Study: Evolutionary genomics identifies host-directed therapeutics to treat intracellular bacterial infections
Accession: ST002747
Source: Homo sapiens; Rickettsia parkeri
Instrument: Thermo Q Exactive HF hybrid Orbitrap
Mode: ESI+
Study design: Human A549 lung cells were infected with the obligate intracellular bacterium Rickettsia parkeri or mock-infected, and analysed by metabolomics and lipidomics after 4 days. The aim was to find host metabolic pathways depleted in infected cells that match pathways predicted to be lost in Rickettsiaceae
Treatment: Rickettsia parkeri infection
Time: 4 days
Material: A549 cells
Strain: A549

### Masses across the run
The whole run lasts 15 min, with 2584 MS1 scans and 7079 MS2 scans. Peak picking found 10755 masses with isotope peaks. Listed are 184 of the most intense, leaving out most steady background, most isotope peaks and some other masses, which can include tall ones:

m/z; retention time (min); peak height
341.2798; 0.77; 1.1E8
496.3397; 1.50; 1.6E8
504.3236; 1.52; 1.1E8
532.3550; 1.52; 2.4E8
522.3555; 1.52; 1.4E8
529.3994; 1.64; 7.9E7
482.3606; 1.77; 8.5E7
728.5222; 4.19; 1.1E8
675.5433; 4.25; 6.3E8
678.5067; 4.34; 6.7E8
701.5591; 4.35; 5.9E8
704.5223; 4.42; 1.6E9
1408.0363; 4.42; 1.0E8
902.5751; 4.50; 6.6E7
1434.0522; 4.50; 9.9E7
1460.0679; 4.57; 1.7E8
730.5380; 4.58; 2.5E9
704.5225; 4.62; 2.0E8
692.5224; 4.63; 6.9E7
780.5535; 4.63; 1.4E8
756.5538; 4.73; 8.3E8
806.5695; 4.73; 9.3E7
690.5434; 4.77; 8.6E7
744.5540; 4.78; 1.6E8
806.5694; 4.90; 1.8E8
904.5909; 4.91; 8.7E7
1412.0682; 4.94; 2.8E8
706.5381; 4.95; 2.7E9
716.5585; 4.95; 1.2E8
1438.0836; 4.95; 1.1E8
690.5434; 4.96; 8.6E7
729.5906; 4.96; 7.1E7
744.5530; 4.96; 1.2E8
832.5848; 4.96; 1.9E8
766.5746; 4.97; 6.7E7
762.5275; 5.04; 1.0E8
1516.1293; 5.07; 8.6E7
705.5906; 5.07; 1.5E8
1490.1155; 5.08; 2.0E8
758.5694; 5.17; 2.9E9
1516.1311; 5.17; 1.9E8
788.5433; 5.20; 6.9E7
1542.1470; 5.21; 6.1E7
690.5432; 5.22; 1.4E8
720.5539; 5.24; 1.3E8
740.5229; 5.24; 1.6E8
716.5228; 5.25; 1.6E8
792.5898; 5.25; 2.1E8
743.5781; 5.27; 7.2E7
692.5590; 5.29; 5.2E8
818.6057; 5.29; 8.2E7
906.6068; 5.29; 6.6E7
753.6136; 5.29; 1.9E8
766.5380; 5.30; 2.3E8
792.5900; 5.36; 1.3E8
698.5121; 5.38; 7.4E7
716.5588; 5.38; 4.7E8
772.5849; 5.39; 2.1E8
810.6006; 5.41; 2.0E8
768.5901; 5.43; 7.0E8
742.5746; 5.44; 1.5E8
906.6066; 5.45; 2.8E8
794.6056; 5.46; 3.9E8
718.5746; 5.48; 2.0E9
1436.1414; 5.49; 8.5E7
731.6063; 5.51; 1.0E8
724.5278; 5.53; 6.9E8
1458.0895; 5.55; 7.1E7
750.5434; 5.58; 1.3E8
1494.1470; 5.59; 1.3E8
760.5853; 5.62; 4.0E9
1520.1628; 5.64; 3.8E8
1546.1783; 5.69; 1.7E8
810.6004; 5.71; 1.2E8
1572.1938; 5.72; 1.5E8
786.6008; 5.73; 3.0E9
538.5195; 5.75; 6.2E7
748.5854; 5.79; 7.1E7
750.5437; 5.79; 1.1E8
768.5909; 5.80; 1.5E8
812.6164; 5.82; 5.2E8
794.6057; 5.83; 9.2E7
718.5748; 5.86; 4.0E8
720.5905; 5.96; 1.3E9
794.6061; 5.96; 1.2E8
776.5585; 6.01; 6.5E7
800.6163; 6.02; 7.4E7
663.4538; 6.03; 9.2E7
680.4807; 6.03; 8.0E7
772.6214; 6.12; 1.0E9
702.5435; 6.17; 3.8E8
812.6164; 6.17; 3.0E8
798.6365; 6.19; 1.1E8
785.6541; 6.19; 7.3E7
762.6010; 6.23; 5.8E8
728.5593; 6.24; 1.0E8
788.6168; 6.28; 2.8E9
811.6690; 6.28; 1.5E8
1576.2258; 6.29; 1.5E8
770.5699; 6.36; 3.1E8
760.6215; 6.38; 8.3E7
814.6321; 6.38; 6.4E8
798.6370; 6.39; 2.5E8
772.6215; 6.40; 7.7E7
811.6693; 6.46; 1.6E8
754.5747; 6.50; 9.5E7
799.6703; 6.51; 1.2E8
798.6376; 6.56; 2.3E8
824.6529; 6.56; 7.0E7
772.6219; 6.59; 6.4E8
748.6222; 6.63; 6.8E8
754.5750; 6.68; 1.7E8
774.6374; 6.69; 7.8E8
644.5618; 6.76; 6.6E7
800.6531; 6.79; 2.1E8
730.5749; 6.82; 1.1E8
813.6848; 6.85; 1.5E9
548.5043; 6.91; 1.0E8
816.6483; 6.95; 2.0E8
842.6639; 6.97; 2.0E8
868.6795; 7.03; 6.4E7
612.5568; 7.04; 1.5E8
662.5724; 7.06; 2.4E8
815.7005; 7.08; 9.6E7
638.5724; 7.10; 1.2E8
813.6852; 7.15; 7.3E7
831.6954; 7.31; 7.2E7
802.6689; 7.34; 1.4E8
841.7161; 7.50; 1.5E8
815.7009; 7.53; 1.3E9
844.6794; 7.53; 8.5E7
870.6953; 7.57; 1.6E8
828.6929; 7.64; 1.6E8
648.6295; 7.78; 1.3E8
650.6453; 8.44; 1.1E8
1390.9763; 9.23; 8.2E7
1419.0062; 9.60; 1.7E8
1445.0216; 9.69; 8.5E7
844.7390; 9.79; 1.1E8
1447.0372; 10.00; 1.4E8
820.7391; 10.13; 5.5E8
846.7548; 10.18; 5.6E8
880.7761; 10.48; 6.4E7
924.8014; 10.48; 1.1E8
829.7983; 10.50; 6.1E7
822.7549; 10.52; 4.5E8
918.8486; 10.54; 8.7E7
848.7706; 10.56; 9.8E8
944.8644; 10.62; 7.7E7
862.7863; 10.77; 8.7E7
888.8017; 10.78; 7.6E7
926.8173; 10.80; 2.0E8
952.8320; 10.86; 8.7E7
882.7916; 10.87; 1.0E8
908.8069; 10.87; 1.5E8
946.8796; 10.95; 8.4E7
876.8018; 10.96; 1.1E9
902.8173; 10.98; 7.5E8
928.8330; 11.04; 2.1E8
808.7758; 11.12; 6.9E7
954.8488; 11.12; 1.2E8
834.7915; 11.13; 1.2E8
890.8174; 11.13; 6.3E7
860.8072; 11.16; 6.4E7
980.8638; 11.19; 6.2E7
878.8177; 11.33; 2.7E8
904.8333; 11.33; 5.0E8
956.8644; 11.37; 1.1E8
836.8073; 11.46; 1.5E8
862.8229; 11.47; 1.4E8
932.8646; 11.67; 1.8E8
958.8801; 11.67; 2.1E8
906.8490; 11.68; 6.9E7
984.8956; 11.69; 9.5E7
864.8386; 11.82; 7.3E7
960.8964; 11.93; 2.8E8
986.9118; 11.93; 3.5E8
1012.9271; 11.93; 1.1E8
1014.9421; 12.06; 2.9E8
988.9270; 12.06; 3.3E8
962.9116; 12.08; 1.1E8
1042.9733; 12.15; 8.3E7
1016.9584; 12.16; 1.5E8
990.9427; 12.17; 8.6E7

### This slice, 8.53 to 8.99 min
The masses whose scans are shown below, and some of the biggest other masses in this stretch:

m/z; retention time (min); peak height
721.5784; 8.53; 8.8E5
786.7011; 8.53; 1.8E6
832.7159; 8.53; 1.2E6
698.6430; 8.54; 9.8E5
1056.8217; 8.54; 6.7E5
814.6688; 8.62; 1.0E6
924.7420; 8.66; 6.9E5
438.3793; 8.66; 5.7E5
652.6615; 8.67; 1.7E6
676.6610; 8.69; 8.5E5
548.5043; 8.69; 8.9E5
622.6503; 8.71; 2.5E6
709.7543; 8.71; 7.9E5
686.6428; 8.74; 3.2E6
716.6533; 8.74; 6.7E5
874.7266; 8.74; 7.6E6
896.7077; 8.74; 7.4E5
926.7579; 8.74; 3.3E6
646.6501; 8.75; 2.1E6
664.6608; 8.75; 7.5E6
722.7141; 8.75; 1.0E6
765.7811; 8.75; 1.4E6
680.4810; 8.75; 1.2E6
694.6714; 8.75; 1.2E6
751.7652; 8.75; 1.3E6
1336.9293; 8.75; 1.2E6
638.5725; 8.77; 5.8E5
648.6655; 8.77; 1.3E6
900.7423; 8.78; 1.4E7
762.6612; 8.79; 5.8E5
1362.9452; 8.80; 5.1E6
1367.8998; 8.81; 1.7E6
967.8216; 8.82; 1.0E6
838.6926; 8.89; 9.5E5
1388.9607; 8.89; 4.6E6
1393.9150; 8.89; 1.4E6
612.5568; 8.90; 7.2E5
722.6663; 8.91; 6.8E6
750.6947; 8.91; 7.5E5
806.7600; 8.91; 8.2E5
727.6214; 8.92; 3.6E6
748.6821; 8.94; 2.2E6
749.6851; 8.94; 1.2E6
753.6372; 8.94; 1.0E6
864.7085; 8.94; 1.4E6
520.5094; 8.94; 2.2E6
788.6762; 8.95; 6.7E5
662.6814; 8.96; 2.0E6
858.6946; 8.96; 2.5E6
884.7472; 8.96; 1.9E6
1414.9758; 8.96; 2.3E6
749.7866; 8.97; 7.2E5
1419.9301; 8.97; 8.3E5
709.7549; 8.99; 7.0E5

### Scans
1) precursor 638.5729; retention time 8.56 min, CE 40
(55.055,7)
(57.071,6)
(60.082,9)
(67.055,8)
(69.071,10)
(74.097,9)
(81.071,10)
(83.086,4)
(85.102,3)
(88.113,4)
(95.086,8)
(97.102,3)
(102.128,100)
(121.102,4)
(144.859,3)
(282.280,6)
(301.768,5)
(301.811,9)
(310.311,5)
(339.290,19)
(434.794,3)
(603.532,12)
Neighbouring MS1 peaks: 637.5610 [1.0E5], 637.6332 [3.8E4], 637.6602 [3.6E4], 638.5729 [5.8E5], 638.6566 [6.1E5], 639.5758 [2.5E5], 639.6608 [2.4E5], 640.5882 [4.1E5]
Composition C39H76NO5+; not identified further. Confidence 1.00. Likely class: Glycerolipids.
Annotated peaks: 55.055 C4H7+; 57.071 C4H9+; 67.055 C5H7+; 69.071 C5H9+; 81.071 C6H9+; 95.086 C7H11+

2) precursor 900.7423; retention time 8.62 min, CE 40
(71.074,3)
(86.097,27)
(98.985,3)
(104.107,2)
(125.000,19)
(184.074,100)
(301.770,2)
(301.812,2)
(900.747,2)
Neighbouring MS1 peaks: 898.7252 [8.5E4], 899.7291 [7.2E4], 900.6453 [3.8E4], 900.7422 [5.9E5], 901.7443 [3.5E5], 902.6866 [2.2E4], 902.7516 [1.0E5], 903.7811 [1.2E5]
phosphatidylcholine; PC 44:1; C52H102NO8P; [M+H]+.
Annotated peaks: 86.097 C5H12N+; 125.000 C2H6O4P+; 184.074 C5H15NO4P+; 900.747 C52H103NO8P+ precursor

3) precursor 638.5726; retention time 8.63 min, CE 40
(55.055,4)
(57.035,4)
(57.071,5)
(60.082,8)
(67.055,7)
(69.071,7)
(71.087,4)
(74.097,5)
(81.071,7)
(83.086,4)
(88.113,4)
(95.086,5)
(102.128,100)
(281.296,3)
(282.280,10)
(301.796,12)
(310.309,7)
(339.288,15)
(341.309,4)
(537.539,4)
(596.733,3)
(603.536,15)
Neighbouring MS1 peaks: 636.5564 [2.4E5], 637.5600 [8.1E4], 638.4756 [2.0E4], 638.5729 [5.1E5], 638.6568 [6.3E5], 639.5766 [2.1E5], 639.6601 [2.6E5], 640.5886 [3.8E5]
Composition C39H76NO5+; not identified further. Confidence 1.00. Likely class: Glycerolipids.
Annotated peaks: 55.055 C4H7+; 57.071 C4H9+; 67.055 C5H7+; 69.071 C5H9+; 71.087 C5H11+; 81.071 C6H9+; 95.086 C7H11+

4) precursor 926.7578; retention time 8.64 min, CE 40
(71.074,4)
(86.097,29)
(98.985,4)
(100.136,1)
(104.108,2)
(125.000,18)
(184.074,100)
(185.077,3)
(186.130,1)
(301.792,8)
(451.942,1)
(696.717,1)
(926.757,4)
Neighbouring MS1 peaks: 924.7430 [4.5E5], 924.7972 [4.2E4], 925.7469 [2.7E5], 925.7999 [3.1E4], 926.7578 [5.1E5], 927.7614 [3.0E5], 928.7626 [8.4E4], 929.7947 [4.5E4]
phosphatidylcholine; PC 46:2; C54H104NO8P; [M+H]+.
Annotated peaks: 86.097 C5H12N+; 125.000 C2H6O4P+; 184.074 C5H15NO4P+; 926.757 C54H105NO8P+ precursor

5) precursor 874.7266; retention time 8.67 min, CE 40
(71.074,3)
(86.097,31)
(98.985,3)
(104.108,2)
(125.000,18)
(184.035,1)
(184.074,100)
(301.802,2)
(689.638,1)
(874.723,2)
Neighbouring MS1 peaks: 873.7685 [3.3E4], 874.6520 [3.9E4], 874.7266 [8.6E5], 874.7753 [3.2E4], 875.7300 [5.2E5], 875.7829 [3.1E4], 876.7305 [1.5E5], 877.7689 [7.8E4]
PC 42:0, C50H100NO8P, [M+H]+; phosphatidylcholine by its class-specific fragments.
Annotated peaks: 86.097 C5H12N+; 125.000 C2H6O4P+; 184.074 C5H15NO4P+; 874.723 C50H101NO8P+ precursor

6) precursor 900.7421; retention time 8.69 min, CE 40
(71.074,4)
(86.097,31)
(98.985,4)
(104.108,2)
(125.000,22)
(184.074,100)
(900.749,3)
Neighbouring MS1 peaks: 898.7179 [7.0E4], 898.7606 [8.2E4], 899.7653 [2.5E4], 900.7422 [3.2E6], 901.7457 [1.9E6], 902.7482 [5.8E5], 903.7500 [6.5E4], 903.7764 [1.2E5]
[M+H]+ of PC 44:1, C52H102NO8P (rule-based lipid annotation).
Annotated peaks: 86.097 C5H12N+; 125.000 C2H6O4P+; 184.074 C5H15NO4P+; 900.749 C52H103NO8P+ precursor

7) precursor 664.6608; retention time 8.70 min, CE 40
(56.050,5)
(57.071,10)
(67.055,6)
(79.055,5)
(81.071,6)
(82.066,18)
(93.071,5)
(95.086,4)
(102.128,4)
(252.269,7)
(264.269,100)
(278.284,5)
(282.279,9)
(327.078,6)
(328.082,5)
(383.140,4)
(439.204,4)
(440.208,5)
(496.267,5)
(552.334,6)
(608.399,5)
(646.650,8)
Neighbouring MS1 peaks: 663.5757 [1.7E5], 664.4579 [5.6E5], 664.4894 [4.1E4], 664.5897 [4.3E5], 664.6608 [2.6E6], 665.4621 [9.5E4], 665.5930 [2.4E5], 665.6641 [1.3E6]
Lipid: Cer 18:1;O2/25:0 (C43H85NO3, [M+H]+). Double-bond positions are not determined.
Annotated peaks: 56.050 C3H6N+; 57.071 C4H9+; 67.055 C5H7+; 79.055 C6H7+; 81.071 C6H9+; 82.066 C5H8N+; 93.071 C7H9+; 102.128 C6H16N+

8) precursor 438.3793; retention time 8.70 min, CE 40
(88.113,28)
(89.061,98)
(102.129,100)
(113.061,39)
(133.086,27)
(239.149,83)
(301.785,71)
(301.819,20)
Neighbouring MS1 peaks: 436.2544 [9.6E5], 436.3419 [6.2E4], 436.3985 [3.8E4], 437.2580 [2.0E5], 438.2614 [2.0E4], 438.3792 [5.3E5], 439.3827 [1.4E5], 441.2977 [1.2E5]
Composition C23H52NO6+; not identified further. Confidence 0.96. Likely class: Organooxygen compounds.
Annotated peaks: 113.061 C6H9O2+

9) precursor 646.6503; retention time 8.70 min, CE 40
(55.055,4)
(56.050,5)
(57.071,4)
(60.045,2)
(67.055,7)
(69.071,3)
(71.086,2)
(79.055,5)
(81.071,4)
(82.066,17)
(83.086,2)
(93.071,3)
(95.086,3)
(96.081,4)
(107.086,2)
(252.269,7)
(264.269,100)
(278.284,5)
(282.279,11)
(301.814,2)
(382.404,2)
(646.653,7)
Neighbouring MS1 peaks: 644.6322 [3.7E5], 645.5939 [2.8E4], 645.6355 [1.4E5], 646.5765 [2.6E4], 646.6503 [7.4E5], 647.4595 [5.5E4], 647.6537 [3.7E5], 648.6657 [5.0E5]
Elutes with scan 7, and together they fit one molecule, C43H85NO3, as [M+H]+ there and [M+H-H2O]+ here. The fragments point to ceramide: Cer 18:1;O2/25:0, C43H85NO3, [M+H-H2O]+. Double-bond positions are not determined.
Annotated peaks: 56.050 C3H6N+; 67.055 C5H7+; 79.055 C6H7+; 82.066 C5H8N+; 96.081 C6H10N+; 252.269 C17H34N+; 646.653 C43H84NO2+ precursor

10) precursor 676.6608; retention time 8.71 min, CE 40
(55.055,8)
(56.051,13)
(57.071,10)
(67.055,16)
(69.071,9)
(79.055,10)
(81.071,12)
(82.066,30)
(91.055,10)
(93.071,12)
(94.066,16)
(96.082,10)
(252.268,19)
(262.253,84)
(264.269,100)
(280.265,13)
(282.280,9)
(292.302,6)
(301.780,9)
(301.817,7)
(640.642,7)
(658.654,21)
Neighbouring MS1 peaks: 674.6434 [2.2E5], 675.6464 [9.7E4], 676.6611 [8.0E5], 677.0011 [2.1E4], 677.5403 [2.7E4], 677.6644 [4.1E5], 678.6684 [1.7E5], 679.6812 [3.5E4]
Cer 44:2;O2, C44H85NO3, [M+H]+; ceramide by its class-specific fragments.
Annotated peaks: 55.055 C4H7+; 56.051 C3H6N+; 57.071 C4H9+; 67.055 C5H7+; 69.071 C5H9+; 79.055 C6H7+; 81.071 C6H9+; 82.066 C5H8N+; 91.055 C7H7+; 93.071 C7H9+; 94.066 C6H8N+; 96.082 C6H10N+; 280.265 C18H34NO+; 292.302 C20H38N+; 640.642 C44H82NO+ loss of 2 H2O; 658.654 C44H84NO2+ loss of H2O

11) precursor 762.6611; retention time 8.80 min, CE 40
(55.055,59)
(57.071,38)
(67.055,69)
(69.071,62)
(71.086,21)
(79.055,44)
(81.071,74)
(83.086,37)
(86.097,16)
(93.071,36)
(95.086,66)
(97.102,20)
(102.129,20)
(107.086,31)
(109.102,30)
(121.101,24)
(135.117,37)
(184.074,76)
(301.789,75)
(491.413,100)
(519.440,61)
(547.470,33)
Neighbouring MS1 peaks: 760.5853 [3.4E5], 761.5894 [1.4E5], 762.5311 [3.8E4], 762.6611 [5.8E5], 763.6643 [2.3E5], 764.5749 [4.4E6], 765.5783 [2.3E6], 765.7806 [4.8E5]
By mass alone: 135.117 C10H15+, 109.102 C8H13+, 107.086 C8H11+, 102.129 C6H16N+, 97.102 C7H13+, 95.086 C7H11+, 93.071 C7H9+, 86.097 C5H12N+, 83.086 C6H11+, 81.071 C6H9+, 79.055 C6H7+, 71.086 C5H11+, 69.071 C5H9+, 67.055 C5H7+. No confident formula. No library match.

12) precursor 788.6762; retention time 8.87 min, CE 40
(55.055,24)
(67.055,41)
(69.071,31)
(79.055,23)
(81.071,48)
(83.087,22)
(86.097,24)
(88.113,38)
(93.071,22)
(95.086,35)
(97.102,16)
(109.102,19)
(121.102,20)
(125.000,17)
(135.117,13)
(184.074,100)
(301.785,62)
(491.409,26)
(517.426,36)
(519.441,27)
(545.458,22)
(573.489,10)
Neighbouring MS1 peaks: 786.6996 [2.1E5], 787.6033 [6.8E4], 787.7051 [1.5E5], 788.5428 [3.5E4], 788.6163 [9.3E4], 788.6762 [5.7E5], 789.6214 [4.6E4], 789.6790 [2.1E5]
Precursor ion composition C49H90NO6+; no structure assigned.
Annotated peaks: 55.055 C4H7+; 67.055 C5H7+; 69.071 C5H9+; 79.055 C6H7+; 81.071 C6H9+; 83.087 C6H11+; 86.097 C5H12N+; 88.113 C5H14N+; 93.071 C7H9+; 95.086 C7H11+; 97.102 C7H13+; 109.102 C8H13+; 121.102 C9H13+; 135.117 C10H15+

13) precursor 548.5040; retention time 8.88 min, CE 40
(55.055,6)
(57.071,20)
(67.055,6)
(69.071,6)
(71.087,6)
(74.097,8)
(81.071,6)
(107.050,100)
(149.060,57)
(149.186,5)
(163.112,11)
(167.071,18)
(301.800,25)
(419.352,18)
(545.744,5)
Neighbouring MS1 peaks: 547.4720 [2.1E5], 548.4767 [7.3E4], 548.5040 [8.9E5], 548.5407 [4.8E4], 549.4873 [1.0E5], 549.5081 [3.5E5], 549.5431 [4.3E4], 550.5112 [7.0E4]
[M+NH4]+ of C35H62O3; probably Irganox 1076, CCCCCCCCCCCCCCCCCCOC(=O)CCc1cc(C(C)(C)C)c(O)c(C(C)(C)C)c1 or a near isomer. Confidence 0.77. Likely class: Fatty Acyls.
Annotated peaks: 55.055 C4H7+; 57.071 C4H9+; 67.055 C5H7+; 69.071 C5H9+; 71.087 C5H11+; 81.071 C6H9+; 107.050 C7H7O+; 149.060 C9H9O2+; 163.112 C11H15O+; 167.071 C9H11O3+

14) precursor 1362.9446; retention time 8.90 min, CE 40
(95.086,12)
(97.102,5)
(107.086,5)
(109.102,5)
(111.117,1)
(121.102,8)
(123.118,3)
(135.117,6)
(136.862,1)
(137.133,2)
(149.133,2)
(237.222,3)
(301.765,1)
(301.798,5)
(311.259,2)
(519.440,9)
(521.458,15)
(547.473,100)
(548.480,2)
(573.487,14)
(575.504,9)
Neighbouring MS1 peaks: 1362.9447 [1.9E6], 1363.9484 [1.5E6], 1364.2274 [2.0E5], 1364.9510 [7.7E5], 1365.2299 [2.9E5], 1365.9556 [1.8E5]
By mass alone: 121.102 C9H13+, 95.086 C7H11+. No confident formula. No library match.

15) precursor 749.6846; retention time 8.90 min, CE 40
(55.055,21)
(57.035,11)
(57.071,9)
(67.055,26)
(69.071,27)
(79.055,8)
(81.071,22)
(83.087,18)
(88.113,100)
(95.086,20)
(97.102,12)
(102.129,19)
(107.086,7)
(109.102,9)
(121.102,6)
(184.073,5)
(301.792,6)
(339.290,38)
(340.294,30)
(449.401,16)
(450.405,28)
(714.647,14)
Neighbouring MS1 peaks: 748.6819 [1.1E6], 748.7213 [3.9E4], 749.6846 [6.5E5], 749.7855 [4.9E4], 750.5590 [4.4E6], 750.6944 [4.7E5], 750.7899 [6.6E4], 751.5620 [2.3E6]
Composition C47H90NO5+; not identified further. Confidence 0.95. Likely class: Glycerolipids. What was isolated is the M+1 isotope of that ion.

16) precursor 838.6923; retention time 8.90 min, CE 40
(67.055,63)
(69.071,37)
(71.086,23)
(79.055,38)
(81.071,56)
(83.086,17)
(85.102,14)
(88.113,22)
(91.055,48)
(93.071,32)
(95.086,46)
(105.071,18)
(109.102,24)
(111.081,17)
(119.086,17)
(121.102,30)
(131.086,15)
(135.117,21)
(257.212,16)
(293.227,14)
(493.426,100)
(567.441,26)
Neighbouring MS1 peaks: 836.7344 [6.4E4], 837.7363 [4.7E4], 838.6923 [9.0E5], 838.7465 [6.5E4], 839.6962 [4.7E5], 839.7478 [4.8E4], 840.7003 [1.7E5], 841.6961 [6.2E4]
Composition C53H92NO6+; not identified further. Confidence 0.98. Likely class: Glycerolipids.
Annotated peaks: 67.055 C5H7+; 69.071 C5H9+; 71.086 C5H11+; 79.055 C6H7+; 81.071 C6H9+; 83.086 C6H11+; 85.102 C6H13+; 91.055 C7H7+; 93.071 C7H9+; 95.086 C7H11+; 105.071 C8H9+; 109.102 C8H13+; 111.081 C7H11O+; 119.086 C9H11+; 121.102 C9H13+; 131.086 C10H11+; 135.117 C10H15+; 257.212 C15H29O3+

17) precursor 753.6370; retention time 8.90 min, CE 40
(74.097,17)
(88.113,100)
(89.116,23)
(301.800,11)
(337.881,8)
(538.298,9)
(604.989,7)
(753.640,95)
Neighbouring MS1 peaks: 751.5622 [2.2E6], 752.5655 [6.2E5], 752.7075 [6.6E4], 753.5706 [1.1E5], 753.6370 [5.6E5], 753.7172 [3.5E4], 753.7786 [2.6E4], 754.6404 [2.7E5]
Composition C47H86NaO5+; not identified further. This ion alone may not settle the call. Some main peaks are unassigned, so the spectrum may be mixed.

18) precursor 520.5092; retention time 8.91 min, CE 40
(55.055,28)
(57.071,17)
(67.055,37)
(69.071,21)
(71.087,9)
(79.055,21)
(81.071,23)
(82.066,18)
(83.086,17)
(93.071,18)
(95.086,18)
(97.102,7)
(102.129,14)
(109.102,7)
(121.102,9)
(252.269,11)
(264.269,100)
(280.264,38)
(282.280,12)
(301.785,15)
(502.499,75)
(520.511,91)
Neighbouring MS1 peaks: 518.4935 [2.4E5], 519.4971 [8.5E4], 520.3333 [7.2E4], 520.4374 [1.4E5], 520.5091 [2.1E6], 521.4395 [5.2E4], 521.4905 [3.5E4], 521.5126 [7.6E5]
Composition C34H66NO2+; not identified further.

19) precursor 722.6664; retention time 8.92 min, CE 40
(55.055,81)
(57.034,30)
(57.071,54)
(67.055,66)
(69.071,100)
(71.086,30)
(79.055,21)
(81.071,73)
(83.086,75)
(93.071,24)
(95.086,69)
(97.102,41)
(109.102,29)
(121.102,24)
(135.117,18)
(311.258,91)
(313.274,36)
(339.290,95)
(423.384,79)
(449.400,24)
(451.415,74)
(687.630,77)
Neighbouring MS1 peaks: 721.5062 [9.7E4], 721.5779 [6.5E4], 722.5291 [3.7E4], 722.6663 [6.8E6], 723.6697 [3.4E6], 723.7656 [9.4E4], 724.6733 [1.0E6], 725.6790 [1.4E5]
[M+NH4]+ of DG 42:2, C45H84O5 (rule-based lipid annotation).
Annotated peaks: 55.055 C4H7+; 57.034 C3H5O+; 57.071 C4H9+; 67.055 C5H7+; 69.071 C5H9+; 71.086 C5H11+; 79.055 C6H7+; 81.071 C6H9+; 83.086 C6H11+; 93.071 C7H9+; 95.086 C7H11+; 97.102 C7H13+; 109.102 C8H13+; 121.102 C9H13+; 135.117 C10H15+

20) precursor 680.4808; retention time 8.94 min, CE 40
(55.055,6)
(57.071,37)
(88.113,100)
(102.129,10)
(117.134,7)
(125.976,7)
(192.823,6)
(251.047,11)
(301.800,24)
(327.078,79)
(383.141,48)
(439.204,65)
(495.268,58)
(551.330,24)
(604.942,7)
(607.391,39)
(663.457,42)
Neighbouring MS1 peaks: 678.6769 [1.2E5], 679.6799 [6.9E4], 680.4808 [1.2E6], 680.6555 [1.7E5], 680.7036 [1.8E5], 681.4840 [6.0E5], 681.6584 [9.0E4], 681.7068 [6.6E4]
Tentative composition C42H67NO4P+.

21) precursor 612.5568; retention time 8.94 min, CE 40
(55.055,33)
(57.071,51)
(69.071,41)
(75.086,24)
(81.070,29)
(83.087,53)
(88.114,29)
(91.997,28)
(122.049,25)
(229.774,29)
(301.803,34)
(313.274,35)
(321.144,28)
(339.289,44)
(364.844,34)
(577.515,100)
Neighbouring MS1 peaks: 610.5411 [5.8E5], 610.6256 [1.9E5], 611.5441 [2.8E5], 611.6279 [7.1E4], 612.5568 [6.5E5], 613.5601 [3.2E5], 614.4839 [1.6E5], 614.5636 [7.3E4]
Composition C37H74NO5+; not identified further.

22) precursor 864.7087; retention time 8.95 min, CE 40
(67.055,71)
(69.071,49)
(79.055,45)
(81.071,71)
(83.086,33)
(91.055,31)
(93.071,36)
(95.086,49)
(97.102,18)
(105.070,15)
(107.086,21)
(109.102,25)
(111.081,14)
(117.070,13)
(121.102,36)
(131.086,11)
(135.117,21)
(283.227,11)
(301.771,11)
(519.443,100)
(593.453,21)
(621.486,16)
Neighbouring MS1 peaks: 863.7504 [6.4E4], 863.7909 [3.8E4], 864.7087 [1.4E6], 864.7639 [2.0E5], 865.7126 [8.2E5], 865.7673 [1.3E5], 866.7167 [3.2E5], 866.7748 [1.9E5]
Composition C55H94NO6+; not identified further. Confidence 0.93. Likely class: Glycerolipids.
Annotated peaks: 67.055 C5H7+; 69.071 C5H9+; 79.055 C6H7+; 81.071 C6H9+; 83.086 C6H11+; 91.055 C7H7+; 93.071 C7H9+; 95.086 C7H11+; 97.102 C7H13+; 105.070 C8H9+; 107.086 C8H11+; 109.102 C8H13+; 111.081 C7H11O+; 117.070 C9H9+; 121.102 C9H13+; 131.086 C10H11+; 135.117 C10H15+; 519.443 C33H59O4+

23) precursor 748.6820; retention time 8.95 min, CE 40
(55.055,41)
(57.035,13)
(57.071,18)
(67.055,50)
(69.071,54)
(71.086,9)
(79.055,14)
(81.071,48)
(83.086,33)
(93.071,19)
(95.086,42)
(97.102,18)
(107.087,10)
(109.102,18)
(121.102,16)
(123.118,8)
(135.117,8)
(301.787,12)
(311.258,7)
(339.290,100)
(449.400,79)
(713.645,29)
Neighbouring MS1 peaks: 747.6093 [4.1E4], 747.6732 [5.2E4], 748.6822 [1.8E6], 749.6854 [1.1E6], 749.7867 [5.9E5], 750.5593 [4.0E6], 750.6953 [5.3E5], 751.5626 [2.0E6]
Level 3: DG 18:1_26:2 | C47H86O5 | [M+NH4]+.
Annotated peaks: 55.055 C4H7+; 57.035 C3H5O+; 57.071 C4H9+; 67.055 C5H7+; 69.071 C5H9+; 71.086 C5H11+; 79.055 C6H7+; 81.071 C6H9+; 83.086 C6H11+; 93.071 C7H9+; 95.086 C7H11+; 97.102 C7H13+; 107.087 C8H11+; 109.102 C8H13+; 121.102 C9H13+; 123.118 C9H15+; 135.117 C10H15+

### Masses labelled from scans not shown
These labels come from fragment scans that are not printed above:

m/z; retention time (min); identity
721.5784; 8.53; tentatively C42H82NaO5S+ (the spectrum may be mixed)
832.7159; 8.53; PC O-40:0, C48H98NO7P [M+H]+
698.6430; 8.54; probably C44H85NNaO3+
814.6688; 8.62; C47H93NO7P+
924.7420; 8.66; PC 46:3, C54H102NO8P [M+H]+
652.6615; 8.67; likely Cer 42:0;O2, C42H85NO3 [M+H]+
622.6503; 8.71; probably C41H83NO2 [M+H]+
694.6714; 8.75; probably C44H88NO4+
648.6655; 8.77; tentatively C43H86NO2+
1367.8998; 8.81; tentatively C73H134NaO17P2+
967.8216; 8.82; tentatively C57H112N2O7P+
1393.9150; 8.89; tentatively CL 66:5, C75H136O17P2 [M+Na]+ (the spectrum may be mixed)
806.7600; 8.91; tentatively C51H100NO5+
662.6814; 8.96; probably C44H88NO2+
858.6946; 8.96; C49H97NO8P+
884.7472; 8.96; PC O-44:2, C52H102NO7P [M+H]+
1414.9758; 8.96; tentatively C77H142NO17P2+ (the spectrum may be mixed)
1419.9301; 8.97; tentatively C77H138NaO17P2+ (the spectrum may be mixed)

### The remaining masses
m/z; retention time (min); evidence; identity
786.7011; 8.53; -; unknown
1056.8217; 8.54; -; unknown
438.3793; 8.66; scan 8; C23H52NO6+
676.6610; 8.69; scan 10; Cer 44:2;O2, C44H85NO3 [M+H]+
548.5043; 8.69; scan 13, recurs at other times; likely Irganox 1076 or an isomer, C35H62O3 [M+NH4]+, usually a lab contaminant (perhaps background, or a peak's tail)
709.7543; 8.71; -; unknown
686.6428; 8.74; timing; probably [M+Na]+ of the molecule that gives 664.6608 (Cer 18:1;O2/25:0)
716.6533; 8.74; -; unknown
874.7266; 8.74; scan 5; PC 42:0, C50H100NO8P [M+H]+
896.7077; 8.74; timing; probably [M+Na]+ of the molecule that gives 874.7266 (PC 42:0)
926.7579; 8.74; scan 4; PC 46:2, C54H104NO8P [M+H]+
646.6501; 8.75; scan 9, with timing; probably [M+H-H2O]+ of the molecule that gives 664.6608 (Cer 18:1;O2/25:0)
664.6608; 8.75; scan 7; Cer 18:1;O2/25:0, C43H85NO3 [M+H]+
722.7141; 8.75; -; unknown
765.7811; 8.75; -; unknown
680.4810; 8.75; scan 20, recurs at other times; tentatively C42H67NO4P+ (perhaps background, or a peak's tail)
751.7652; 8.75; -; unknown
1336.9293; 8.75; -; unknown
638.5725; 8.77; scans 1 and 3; C39H76NO5+
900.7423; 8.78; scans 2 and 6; PC 44:1, C52H102NO8P [M+H]+
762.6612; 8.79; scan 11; unknown
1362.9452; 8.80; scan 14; unknown
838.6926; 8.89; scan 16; C53H92NO6+
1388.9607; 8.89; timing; probably [M+NH4]+ of the molecule that gives 1393.9150 (tentatively CL 66:5)
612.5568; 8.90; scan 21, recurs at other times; probably C37H74NO5+ (perhaps background, or a peak's tail)
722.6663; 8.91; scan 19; DG 42:2, C45H84O5 [M+NH4]+
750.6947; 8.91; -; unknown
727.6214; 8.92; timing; probably [M+Na]+ of the molecule that gives 722.6663 (DG 42:2)
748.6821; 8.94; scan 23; DG 18:1_26:2, C47H86O5 [M+NH4]+
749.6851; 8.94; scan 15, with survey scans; probably an isotope peak of 748.6821
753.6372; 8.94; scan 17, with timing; probably [M+Na]+ of the molecule that gives 748.6821 (DG 18:1_26:2)
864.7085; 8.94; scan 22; C55H94NO6+
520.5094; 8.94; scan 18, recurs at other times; probably C34H66NO2+ (perhaps background, or a peak's tail)
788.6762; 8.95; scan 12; C49H90NO6+
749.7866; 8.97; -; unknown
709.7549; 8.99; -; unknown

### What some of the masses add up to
- At 8.74 min, 2 masses probably come from one molecule, PC 42:0 (C50H100NO8P): 874.7266 [M+H]+ and 896.7077 [M+Na]+.
- At 8.75 min, 3 masses probably come from one molecule, Cer 18:1;O2/25:0 (C43H85NO3): 664.6608 [M+H]+, 686.6428 [M+Na]+ and 646.6501 [M+H-H2O]+.
- At 8.89 min, 2 masses probably come from one molecule, tentatively CL 66:5 (C75H136O17P2): 1393.9150 [M+Na]+ and 1388.9607 [M+NH4]+.
- At 8.91 min, 2 masses probably come from one molecule, DG 42:2 (C45H84O5): 722.6663 [M+NH4]+ and 727.6214 [M+Na]+.
- At 8.94 min, 2 masses probably come from one molecule, DG 18:1_26:2 (C47H86O5): 748.6821 [M+NH4]+ and 753.6372 [M+Na]+.